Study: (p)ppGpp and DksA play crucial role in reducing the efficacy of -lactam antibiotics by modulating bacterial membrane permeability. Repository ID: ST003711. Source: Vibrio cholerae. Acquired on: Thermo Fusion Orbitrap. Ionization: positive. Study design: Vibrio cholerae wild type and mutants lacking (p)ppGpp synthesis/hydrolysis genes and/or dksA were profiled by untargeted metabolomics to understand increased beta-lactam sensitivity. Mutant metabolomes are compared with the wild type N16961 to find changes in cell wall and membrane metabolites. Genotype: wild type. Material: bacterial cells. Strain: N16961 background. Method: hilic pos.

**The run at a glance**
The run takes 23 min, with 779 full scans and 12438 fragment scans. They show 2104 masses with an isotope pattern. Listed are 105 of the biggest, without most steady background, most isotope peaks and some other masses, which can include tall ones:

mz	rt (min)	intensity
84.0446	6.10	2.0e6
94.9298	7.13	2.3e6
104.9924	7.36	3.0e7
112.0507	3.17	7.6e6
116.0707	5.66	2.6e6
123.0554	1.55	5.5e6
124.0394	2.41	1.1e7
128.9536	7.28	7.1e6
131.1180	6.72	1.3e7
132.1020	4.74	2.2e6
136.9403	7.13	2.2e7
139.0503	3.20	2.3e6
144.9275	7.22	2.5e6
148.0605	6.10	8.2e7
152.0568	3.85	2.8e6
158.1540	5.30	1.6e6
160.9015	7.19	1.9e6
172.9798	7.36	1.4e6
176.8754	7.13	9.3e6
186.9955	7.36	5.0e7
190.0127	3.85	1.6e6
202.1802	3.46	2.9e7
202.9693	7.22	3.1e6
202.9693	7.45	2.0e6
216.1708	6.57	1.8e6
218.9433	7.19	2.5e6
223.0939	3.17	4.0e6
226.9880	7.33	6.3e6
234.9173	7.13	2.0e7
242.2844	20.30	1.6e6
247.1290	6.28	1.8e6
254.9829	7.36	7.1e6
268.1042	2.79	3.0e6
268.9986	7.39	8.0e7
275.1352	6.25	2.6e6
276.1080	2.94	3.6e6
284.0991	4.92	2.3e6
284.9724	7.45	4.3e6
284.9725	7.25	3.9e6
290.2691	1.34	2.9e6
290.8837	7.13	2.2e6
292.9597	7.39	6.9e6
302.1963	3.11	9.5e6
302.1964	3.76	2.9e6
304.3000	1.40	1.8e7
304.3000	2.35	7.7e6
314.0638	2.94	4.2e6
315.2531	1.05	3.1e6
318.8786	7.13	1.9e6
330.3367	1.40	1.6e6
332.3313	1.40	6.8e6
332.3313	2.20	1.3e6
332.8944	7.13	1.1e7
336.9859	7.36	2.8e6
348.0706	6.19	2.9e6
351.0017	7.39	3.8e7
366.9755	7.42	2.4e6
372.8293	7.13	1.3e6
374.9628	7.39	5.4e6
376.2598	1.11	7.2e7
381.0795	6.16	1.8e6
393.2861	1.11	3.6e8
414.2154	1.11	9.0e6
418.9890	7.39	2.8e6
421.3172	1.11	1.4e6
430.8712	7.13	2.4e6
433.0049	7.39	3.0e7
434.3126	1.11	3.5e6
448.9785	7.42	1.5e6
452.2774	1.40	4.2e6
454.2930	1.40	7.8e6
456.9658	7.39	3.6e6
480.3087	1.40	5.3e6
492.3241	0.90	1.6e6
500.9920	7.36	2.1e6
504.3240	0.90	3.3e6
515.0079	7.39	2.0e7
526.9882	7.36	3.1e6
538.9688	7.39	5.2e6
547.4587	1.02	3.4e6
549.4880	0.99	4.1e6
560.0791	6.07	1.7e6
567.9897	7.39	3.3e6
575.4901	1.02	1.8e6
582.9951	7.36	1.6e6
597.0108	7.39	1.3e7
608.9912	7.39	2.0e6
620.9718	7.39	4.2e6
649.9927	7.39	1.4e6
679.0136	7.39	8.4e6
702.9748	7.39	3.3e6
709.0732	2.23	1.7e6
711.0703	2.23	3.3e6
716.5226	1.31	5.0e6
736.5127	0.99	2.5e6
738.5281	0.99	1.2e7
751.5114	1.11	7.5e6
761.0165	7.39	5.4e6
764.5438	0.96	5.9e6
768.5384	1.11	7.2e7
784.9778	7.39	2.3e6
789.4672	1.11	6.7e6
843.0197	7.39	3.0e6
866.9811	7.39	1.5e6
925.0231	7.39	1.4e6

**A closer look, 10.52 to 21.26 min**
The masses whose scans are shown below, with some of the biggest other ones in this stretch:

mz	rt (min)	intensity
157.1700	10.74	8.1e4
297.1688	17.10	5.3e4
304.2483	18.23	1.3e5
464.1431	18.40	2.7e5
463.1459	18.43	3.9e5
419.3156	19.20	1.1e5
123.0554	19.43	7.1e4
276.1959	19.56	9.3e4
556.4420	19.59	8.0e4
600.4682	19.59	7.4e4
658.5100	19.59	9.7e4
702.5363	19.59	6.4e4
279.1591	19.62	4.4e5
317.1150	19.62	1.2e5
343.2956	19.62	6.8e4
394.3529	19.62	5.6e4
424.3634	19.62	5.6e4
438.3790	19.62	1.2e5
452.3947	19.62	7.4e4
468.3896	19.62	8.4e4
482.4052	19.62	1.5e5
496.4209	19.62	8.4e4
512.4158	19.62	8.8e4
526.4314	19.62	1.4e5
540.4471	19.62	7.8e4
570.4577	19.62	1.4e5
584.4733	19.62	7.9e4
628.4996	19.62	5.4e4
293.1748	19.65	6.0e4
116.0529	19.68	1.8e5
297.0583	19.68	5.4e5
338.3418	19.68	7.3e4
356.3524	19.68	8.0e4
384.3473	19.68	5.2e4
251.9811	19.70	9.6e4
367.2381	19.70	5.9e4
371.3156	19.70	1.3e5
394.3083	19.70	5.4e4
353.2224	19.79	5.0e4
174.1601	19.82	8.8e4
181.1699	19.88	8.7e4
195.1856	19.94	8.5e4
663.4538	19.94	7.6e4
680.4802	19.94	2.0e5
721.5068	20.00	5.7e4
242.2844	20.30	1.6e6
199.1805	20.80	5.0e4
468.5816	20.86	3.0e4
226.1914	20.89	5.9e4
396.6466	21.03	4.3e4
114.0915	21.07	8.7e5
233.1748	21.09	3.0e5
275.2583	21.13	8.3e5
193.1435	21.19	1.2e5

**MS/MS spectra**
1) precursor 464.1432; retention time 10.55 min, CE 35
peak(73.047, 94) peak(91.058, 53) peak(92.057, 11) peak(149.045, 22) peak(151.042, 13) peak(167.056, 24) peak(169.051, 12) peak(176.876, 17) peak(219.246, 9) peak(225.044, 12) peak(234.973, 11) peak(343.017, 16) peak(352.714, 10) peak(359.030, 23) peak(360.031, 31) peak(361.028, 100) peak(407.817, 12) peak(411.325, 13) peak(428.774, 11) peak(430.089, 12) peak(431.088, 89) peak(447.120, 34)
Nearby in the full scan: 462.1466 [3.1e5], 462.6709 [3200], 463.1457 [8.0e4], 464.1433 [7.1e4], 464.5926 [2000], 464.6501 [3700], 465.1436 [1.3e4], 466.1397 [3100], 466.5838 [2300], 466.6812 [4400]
Fragments with one fitting formula: 169.051 C9H5N4+, 149.045 C5H9O5+. No confident formula. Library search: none.

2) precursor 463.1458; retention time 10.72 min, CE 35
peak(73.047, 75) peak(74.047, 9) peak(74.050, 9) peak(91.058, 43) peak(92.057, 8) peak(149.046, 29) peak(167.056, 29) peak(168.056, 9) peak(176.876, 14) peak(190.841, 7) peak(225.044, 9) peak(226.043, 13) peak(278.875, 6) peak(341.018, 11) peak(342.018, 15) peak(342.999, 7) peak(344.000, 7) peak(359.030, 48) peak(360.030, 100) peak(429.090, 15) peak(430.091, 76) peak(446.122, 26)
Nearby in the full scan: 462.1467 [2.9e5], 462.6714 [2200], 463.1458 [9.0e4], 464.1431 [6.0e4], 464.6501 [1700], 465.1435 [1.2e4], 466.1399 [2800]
Reads as siloxane background ion. Estimated probability 0.95.

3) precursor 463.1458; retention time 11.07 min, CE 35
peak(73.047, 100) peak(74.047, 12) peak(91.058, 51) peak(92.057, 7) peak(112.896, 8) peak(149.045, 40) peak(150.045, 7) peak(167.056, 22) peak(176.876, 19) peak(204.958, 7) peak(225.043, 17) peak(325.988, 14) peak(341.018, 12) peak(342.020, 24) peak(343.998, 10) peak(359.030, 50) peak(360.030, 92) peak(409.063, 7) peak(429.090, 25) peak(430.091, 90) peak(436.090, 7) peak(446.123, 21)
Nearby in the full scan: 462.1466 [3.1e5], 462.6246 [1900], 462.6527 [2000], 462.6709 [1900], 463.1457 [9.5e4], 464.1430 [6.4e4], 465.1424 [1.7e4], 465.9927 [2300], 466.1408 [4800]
Reads as siloxane background ion. Estimated probability 0.95.

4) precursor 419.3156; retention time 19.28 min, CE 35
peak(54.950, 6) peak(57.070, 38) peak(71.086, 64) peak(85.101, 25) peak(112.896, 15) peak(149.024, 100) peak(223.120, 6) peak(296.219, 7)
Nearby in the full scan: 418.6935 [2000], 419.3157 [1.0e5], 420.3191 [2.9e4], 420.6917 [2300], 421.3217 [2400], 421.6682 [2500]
The ion is best explained as C26H43O4+.
Peak formulas, by exact mass:
57.070 C4H9+
71.086 C5H11+
85.101 C6H13+
149.024 C8H5O3+

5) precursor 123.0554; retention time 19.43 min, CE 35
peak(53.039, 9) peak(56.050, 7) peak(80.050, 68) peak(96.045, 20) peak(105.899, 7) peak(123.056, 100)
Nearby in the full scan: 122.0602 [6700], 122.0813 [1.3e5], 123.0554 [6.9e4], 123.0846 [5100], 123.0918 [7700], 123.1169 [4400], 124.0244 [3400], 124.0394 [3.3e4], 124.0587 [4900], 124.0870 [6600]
Likely formula C6H6N2O ([M+H]+, ion C6H7N2O+). Estimated probability 0.86.
Possible structures for C6H6N2O [M+H]+ (probability):
Nicotinamide, NC(=O)c1cccnc1 0.49
Isonicotinamide, NC(=O)c1ccncc1 0.24
not listed 0.27
Peak formulas, by exact mass:
53.039 C4H5+ loss of C2H2N2O
56.050 C3H6N+ loss of C3HNO
80.050 C5H6N+ loss of HNCO
96.045 C5H6NO+ loss of HCN
123.056 precursor

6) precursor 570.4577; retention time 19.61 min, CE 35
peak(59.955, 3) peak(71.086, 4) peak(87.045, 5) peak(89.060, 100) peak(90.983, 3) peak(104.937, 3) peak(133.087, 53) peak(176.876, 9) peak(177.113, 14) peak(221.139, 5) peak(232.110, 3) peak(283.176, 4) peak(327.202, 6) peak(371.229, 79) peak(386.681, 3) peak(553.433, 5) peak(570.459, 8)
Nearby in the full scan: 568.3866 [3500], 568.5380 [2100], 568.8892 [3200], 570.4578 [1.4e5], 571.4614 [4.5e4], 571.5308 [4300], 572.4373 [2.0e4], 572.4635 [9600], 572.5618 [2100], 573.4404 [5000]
Likely formula C29H60O9 ([M+NH4]+, ion C29H64NO9+). Estimated probability 0.94. Likely class: Organooxygen compounds.
Possible structures for C29H60O9 [M+NH4]+ (probability):
CCCCCCCCCCCC(C)OCCOCCOCCOCCOCCOCCOCCOCCO 0.26
CCCCCCCCCCCCCOCCOCCOCCOCCOCCOCCOCCOCCO 0.14
CCCCCCCCCCC(CC)OCCOCCOCCOCCOCCOCCOCCOCCO (in silico) 0.04
CCCCCCC(CCCCCC)OCCOCCOCCOCCOCCOCCOCCOCCO (in silico) 0.03
not listed 0.53
Peak formulas, by exact mass:
87.045 C4H7O2+
89.060 C4H9O2+
133.087 C6H13O3+
177.113 C8H17O4+
221.139 C10H21O5+
327.202 C14H31O8+
371.229 C16H35O9+ loss of C13H29N
553.433 C29H61O9+ loss of NH3
570.459 precursor

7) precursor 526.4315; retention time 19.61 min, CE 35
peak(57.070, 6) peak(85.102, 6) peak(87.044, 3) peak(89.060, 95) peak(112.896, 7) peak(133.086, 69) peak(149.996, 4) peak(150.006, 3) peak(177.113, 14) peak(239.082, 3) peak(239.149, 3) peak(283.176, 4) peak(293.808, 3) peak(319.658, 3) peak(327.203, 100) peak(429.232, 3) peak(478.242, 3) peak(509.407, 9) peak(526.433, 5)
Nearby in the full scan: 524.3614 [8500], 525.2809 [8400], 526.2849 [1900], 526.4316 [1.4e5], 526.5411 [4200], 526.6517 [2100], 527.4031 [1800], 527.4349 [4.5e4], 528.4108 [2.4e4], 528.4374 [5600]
Likely formula C27H56O8 ([M+NH4]+, ion C27H60NO8+). Estimated probability 0.97. Likely class: Organooxygen compounds.
Possible structures for C27H56O8 [M+NH4]+ (probability):
CCCCCCCCCCCCCOCCOCCOCCOCCOCCOCCOCCO 0.19
CCCCCCCCCCCC(C)OCCOCCOCCOCCOCCOCCOCCO (in silico) 0.10
not listed 0.71
Peak formulas, by exact mass:
57.070 C4H9+
85.102 C6H13+
283.176 C12H27O7+
327.203 C14H31O8+ loss of C13H29N
509.407 C27H57O8+ loss of NH3
526.433 precursor

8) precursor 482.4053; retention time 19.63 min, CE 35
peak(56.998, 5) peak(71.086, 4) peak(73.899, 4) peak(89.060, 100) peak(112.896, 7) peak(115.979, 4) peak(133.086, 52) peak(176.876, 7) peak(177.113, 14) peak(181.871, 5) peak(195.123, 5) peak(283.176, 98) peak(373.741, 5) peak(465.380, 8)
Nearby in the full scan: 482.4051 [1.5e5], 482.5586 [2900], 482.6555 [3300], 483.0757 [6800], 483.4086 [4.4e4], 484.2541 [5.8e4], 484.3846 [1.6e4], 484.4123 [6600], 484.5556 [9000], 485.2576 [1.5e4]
Likely formula C25H52O7 ([M+NH4]+, ion C25H56NO7+). Estimated probability 0.91. Likely class: Organooxygen compounds.
Possible structures for C25H52O7 [M+NH4]+ (probability):
CCCCCCCCCCCCCOCCOCCOCCOCCOCCOCCO 0.28
CCCCCCCCCCCC(C)OCCOCCOCCOCCOCCOCCO (in silico) 0.06
not listed 0.66
Peak formulas, by exact mass:
56.998 C2HO2+
71.086 C5H11+
195.123 C8H19O5+
283.176 C12H27O7+ loss of C13H29N
465.380 C25H53O7+ loss of NH3

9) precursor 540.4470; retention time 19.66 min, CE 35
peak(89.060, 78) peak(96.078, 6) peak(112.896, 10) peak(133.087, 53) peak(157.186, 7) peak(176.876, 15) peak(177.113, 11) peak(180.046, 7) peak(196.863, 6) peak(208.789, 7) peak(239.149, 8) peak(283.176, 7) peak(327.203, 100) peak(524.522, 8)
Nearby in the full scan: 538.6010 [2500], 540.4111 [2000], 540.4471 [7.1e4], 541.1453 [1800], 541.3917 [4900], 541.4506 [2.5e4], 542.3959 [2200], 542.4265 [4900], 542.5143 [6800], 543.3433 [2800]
Likely formula C28H58O8 ([M+NH4]+, ion C28H62NO8+). Estimated probability 0.93. Likely class: Organooxygen compounds.
Possible structures for C28H58O8 [M+NH4]+ (probability):
CCCCCCCCCCCCCCOCCOCCOCCOCCOCCOCCOCCO 0.58
not listed 0.42
Peak formulas, by exact mass:
283.176 C12H27O7+
327.203 C14H31O8+

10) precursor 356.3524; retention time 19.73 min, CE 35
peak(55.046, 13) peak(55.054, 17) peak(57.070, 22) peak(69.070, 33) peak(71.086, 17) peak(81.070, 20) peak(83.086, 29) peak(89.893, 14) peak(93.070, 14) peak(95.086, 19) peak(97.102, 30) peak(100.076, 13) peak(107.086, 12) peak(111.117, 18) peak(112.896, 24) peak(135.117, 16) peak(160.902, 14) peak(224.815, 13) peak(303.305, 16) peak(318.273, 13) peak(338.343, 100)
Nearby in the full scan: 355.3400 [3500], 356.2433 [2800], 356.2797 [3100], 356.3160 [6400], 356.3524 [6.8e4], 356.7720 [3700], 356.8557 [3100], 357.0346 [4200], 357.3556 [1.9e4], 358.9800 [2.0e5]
Ion formula C22H46NO2+; adduct and structure open. Estimated probability 0.98. Likely class: Fatty Acyls.
Possible structures for C22H45NO2 [M+H]+ (probability):
NC(=O)CCCCCCCCCCCCCCCCCCCCCO (in silico) 0.04
4-hydroxydocosanamide, CCCCCCCCCCCCCCCCCCC(O)CCC(N)=O 0.03
not listed 0.93
Peak formulas, by exact mass:
55.054 C4H7+
57.070 C4H9+
69.070 C5H9+
71.086 C5H11+
81.070 C6H9+
83.086 C6H11+
93.070 C7H9+
95.086 C7H11+
97.102 C7H13+
100.076 C5H10NO+
107.086 C8H11+
111.117 C8H15+
135.117 C10H15+
338.343 C22H44NO+ loss of H2O

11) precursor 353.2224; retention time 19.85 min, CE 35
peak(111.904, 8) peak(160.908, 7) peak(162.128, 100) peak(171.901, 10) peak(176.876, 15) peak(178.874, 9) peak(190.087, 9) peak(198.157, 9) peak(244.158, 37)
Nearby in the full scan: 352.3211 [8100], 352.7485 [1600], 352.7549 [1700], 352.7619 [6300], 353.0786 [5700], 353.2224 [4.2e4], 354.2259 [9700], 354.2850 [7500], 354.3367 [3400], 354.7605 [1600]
Ion formula C22H29N2O2+; adduct and structure open. Estimated probability 1.00. Likely class: Oxazinanes.
Peak formulas, by exact mass:
162.128 C11H16N+ loss of C11H13NO2
190.087 C11H12NO2+ loss of C11H17N
244.158 C15H20N2O+•

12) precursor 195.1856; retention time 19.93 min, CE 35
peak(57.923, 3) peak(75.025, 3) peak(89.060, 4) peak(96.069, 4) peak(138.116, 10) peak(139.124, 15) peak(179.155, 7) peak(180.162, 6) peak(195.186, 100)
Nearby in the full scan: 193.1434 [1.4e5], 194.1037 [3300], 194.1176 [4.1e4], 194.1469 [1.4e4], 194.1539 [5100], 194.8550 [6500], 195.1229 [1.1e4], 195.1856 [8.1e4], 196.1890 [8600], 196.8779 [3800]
Ion formula C12H23N2+; adduct and structure open. Estimated probability 0.99.
Peak formulas, by exact mass:
139.124 C8H15N2+ loss of C4H8
179.155 C11H19N2+ loss of CH4
195.186 precursor

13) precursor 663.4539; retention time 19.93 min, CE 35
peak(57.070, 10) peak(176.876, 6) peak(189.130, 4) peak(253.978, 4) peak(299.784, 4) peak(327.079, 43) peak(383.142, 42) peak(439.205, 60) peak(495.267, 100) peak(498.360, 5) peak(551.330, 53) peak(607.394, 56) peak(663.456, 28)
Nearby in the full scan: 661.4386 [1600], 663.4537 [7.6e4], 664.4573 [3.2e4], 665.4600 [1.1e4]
C42H63O4P, [M+H]+: Tris(2,4-di-tert-butylphenyl)phosphate or an isomer (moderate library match). CC(C)(C)c1ccc(OP(=O)(Oc2ccc(C(C)(C)C)cc2C(C)(C)C)Oc2ccc(C(C)(C)C)cc2C(C)(C)C)c(C(C)(C)C)c1. Belongs to Organic acids and derivatives > Organic phosphoric acids and derivatives.
Peak formulas, by exact mass:
383.142 C22H24O4P+
439.205 C26H32O4P+
495.267 C30H40O4P+ loss of C12H24
551.330 C34H48O4P+ loss of C8H16
607.394 C38H56O4P+ loss of C4H8
663.456 precursor

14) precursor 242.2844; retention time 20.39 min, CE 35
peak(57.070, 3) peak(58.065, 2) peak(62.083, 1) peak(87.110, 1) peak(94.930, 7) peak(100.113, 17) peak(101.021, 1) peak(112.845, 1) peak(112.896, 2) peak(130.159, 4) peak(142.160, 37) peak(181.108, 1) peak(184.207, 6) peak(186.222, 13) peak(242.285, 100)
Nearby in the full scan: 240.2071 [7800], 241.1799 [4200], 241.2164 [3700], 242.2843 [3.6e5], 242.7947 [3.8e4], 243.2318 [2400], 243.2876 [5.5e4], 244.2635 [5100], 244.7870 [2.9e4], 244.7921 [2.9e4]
C16H36N, seen as [M]+; assigned to Tetrabutylammonium, CCCC[N+](CCCC)(CCCC)CCCC. Estimated probability 0.94. Likely class: Organonitrogen compounds.
Possible structures for C16H36N [M]+ (probability):
Tetrabutylammonium, CCCC[N+](CCCC)(CCCC)CCCC 0.94
not listed 0.06
Peak formulas, by exact mass:
57.070 C4H9+ loss of C12H27N
58.065 C3H8N+ loss of C13H28
100.113 C6H14N+ loss of C10H22
130.159 C8H20N+ loss of C8H16
142.160 C9H20N+ loss of C7H16
184.207 C12H26N+ loss of C4H10
186.222 C12H28N+ loss of C4H8
242.285 precursor

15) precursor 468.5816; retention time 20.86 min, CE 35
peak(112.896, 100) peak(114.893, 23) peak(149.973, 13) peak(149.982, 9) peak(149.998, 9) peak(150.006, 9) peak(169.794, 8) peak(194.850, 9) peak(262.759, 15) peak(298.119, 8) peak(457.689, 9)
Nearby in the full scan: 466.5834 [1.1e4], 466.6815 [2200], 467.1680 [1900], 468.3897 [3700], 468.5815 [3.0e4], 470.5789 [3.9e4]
Reads as inorganic or metal-containing ion. Estimated probability 0.80.

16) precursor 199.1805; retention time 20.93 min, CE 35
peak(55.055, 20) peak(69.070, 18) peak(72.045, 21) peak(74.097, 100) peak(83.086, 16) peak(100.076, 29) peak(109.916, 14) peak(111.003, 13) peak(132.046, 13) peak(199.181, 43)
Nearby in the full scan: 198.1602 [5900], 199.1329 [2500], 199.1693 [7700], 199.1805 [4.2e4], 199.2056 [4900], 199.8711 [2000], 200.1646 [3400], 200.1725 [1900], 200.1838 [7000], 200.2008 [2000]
Likely formula C11H22N2O ([M+H]+, ion C11H23N2O+). Estimated probability 0.94. Likely class: Organic carbonic acids and derivatives.
Possible structures for C11H22N2O [M+H]+ (probability):
3-cyclohexyl-1,1-diethylurea, CCN(CC)C(=O)NC1CCCCC1 0.20
not listed 0.80
Peak formulas, by exact mass:
55.055 C4H7+ loss of C7H16N2O
69.070 C5H9+ loss of C6H14N2O
72.045 C3H6NO+ loss of C8H17N
74.097 C4H12N+ loss of C7H11NO
83.086 C6H11+ loss of C5H12N2O
100.076 C5H10NO+ loss of C6H13N
199.181 precursor

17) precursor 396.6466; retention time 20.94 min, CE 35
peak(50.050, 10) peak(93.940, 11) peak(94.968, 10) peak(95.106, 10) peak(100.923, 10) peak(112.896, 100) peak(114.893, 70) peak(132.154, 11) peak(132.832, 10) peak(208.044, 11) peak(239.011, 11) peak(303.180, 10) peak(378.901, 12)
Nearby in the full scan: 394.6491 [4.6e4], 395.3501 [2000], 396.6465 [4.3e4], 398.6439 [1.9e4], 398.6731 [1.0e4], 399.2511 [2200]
Reads as inorganic or metal-containing ion. Estimated probability 0.65.

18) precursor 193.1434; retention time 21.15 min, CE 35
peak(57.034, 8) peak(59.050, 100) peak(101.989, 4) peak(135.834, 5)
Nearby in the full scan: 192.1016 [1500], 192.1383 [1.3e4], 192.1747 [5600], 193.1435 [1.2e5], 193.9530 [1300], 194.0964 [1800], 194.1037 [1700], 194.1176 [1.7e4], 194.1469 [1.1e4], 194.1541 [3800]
Ion formula C9H21O4+; adduct and structure open. Estimated probability 0.98.
Peak formulas, by exact mass:
57.034 C3H5O+
59.050 C3H7O+ loss of C6H14O3

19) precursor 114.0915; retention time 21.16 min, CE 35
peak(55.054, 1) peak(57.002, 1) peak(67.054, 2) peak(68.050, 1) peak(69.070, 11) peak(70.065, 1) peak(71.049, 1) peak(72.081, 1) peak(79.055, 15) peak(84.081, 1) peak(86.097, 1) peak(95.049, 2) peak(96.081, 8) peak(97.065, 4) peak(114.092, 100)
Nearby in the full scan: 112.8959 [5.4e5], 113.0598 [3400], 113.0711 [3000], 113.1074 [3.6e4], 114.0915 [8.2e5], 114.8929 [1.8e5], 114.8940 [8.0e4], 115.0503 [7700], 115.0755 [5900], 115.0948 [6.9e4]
Ion formula C6H12NO+; adduct and structure open. Estimated probability 1.00.
Peak formulas, by exact mass:
55.054 C4H7+ loss of C2H5NO
67.054 C5H7+ loss of CH5NO
68.050 C4H6N+ loss of C2H6O
69.070 C5H9+ loss of CH3NO
70.065 C4H8N+ loss of C2H4O
71.049 C4H7O+ loss of C2H5N
72.081 C4H10N+ loss of C2H2O
79.055 C6H7+ loss of H2O + NH3
84.081 C5H10N+ loss of CH2O
86.097 C5H12N+ loss of CO
96.081 C6H10N+ loss of H2O
97.065 C6H9O+ loss of NH3
114.092 precursor

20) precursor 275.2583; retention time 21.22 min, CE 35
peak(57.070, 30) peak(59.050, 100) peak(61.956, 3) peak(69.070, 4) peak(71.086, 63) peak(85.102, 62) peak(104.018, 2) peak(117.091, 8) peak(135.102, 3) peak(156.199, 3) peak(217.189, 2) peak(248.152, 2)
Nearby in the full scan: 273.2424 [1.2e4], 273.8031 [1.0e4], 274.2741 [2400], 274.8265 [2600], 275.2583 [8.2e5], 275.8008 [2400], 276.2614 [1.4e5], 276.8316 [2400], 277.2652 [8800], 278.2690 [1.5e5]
Likely formula C16H34O3 ([M+H]+, ion C16H35O3+). Estimated probability 0.99.
Possible structures for C16H34O3 [M+H]+ (probability):
1-(1-decoxypropan-2-yloxy)propan-2-ol, CCCCCCCCCCOCC(C)OCC(C)O 0.11
CC(C)CCCC(C)CCOCC(C)OCC(C)O (in silico) 0.08
not listed 0.81
Peak formulas, by exact mass:
57.070 C4H9+
59.050 C3H7O+
71.086 C5H11+
85.102 C6H13+ loss of C10H22O3
117.091 C6H13O2+ loss of C10H22O

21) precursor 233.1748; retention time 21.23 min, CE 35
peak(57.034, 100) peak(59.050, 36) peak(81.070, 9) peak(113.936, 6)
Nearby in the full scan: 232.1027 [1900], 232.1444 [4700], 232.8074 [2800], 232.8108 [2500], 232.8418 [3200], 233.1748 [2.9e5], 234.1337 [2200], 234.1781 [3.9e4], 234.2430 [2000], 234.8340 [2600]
Ion formula C12H25O4+; adduct and structure open. Estimated probability 0.98.
Possible structures (probability):
C=CCOCC(C)OCC(C)OCC(C)O as [M+H]+ 0.05
Tetrapropylene glycol, CC(O)COC(C)COC(C)COC(C)CO as [M+H-H2O]+ 0.05
not listed 0.90
Peak formulas, by exact mass:
57.034 C3H5O+ loss of C9H20O3
59.050 C3H7O+ loss of C9H18O3
81.070 C6H9+

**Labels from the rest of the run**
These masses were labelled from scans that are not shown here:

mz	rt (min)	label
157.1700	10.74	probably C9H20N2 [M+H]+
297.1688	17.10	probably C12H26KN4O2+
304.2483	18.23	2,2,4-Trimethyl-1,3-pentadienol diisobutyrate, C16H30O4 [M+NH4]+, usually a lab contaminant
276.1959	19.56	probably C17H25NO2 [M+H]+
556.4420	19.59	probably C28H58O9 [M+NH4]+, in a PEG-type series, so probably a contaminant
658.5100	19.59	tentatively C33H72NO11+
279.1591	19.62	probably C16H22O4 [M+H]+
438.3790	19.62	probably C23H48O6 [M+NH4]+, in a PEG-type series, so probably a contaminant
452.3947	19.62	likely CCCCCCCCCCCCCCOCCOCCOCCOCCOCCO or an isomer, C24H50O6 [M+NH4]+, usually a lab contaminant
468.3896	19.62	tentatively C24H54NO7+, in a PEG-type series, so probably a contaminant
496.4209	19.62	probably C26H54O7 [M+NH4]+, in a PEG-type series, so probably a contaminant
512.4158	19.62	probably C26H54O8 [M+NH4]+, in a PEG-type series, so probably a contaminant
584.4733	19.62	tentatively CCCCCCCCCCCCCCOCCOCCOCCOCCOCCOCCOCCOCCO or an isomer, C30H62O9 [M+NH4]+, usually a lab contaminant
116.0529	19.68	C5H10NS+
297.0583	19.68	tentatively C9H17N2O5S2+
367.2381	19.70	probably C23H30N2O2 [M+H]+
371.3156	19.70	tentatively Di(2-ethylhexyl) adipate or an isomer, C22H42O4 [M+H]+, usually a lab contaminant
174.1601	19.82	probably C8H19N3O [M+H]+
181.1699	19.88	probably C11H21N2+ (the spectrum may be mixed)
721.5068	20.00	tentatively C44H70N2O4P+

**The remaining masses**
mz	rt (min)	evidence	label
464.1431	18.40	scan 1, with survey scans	probably an isotope peak of 462.1469
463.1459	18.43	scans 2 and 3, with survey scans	probably an isotope peak of 462.1469
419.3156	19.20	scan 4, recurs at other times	C26H43O4+ (perhaps background, or a peak's tail)
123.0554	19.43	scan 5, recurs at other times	probably C6H6N2O [M+H]+ (perhaps background, or a peak's tail)
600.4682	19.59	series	probably a PEG-type polymer or detergent, one of a series 44.026 Da apart in neutral mass
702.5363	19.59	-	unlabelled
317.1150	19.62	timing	probably [M+K]+ of the molecule that gives 279.1591 (C16H22O4)
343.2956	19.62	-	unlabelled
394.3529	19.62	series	probably a PEG-type polymer or detergent, one of a series 44.026 Da apart in neutral mass
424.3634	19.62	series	probably a PEG-type polymer or detergent, one of a series 44.026 Da apart in neutral mass
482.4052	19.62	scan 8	probably C25H52O7 [M+NH4]+, in a PEG-type series, so probably a contaminant
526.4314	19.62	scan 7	probably C27H56O8 [M+NH4]+, in a PEG-type series, so probably a contaminant
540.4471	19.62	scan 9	probably C28H58O8 [M+NH4]+, in a PEG-type series, so probably a contaminant
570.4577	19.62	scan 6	probably C29H60O9 [M+NH4]+, in a PEG-type series, so probably a contaminant
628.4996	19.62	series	probably a PEG-type polymer or detergent, one of a series 44.026 Da apart in neutral mass
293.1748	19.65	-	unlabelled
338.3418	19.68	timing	probably [M+H-H2O]+ of the molecule that gives 356.3524 (C22H45NO2)
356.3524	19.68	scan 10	C22H46NO2+, which with 394.3083 and 338.3418 fits [M+H]+ of C22H45NO2
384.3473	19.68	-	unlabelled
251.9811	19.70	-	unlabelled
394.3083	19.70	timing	probably [M+K]+ of the molecule that gives 356.3524 (C22H45NO2)
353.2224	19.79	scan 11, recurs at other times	C22H29N2O2+ (perhaps background, or a peak's tail)
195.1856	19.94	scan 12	C12H23N2+
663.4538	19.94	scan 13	tentatively Tris(2,4-di-tert-butylphenyl)phosphate or an isomer, C42H63O4P [M+H]+, usually a lab contaminant
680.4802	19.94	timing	probably [M+NH4]+ of the molecule that gives 663.4538 (tentatively Tris(2,4-di-tert-butylphenyl)phosphate or an isomer), usually a lab contaminant
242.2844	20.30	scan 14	Tetrabutylammonium, C16H36N [M]+, usually a lab contaminant
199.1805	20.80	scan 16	probably C11H22N2O [M+H]+
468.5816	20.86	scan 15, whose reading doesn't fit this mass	unlabelled
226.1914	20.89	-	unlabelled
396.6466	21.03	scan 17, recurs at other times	probably an inorganic or metal-containing ion (perhaps background, or a peak's tail)
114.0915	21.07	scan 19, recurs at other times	C6H12NO+ (perhaps background, or a peak's tail)
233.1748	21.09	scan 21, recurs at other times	C12H25O4+ (perhaps background, or a peak's tail)
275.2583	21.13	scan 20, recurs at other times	probably C16H34O3 [M+H]+ (perhaps background, or a peak's tail)
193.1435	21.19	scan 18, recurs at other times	C9H21O4+ (perhaps background, or a peak's tail)

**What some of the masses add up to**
- At 19.62 min, 2 masses probably come from one molecule, C16H22O4: 279.1591 [M+H]+ and 317.1150 [M+K]+.
- At 19.68 min, 3 masses probably come from one molecule, C22H45NO2: 356.3524 [M+H]+, 394.3083 [M+K]+ and 338.3418 [M+H-H2O]+.
- At 19.94 min, 2 masses probably come from one molecule, tentatively Tris(2,4-di-tert-butylphenyl)phosphate or an isomer (C42H63O4P), usually a lab contaminant: 663.4538 [M+H]+ and 680.4802 [M+NH4]+.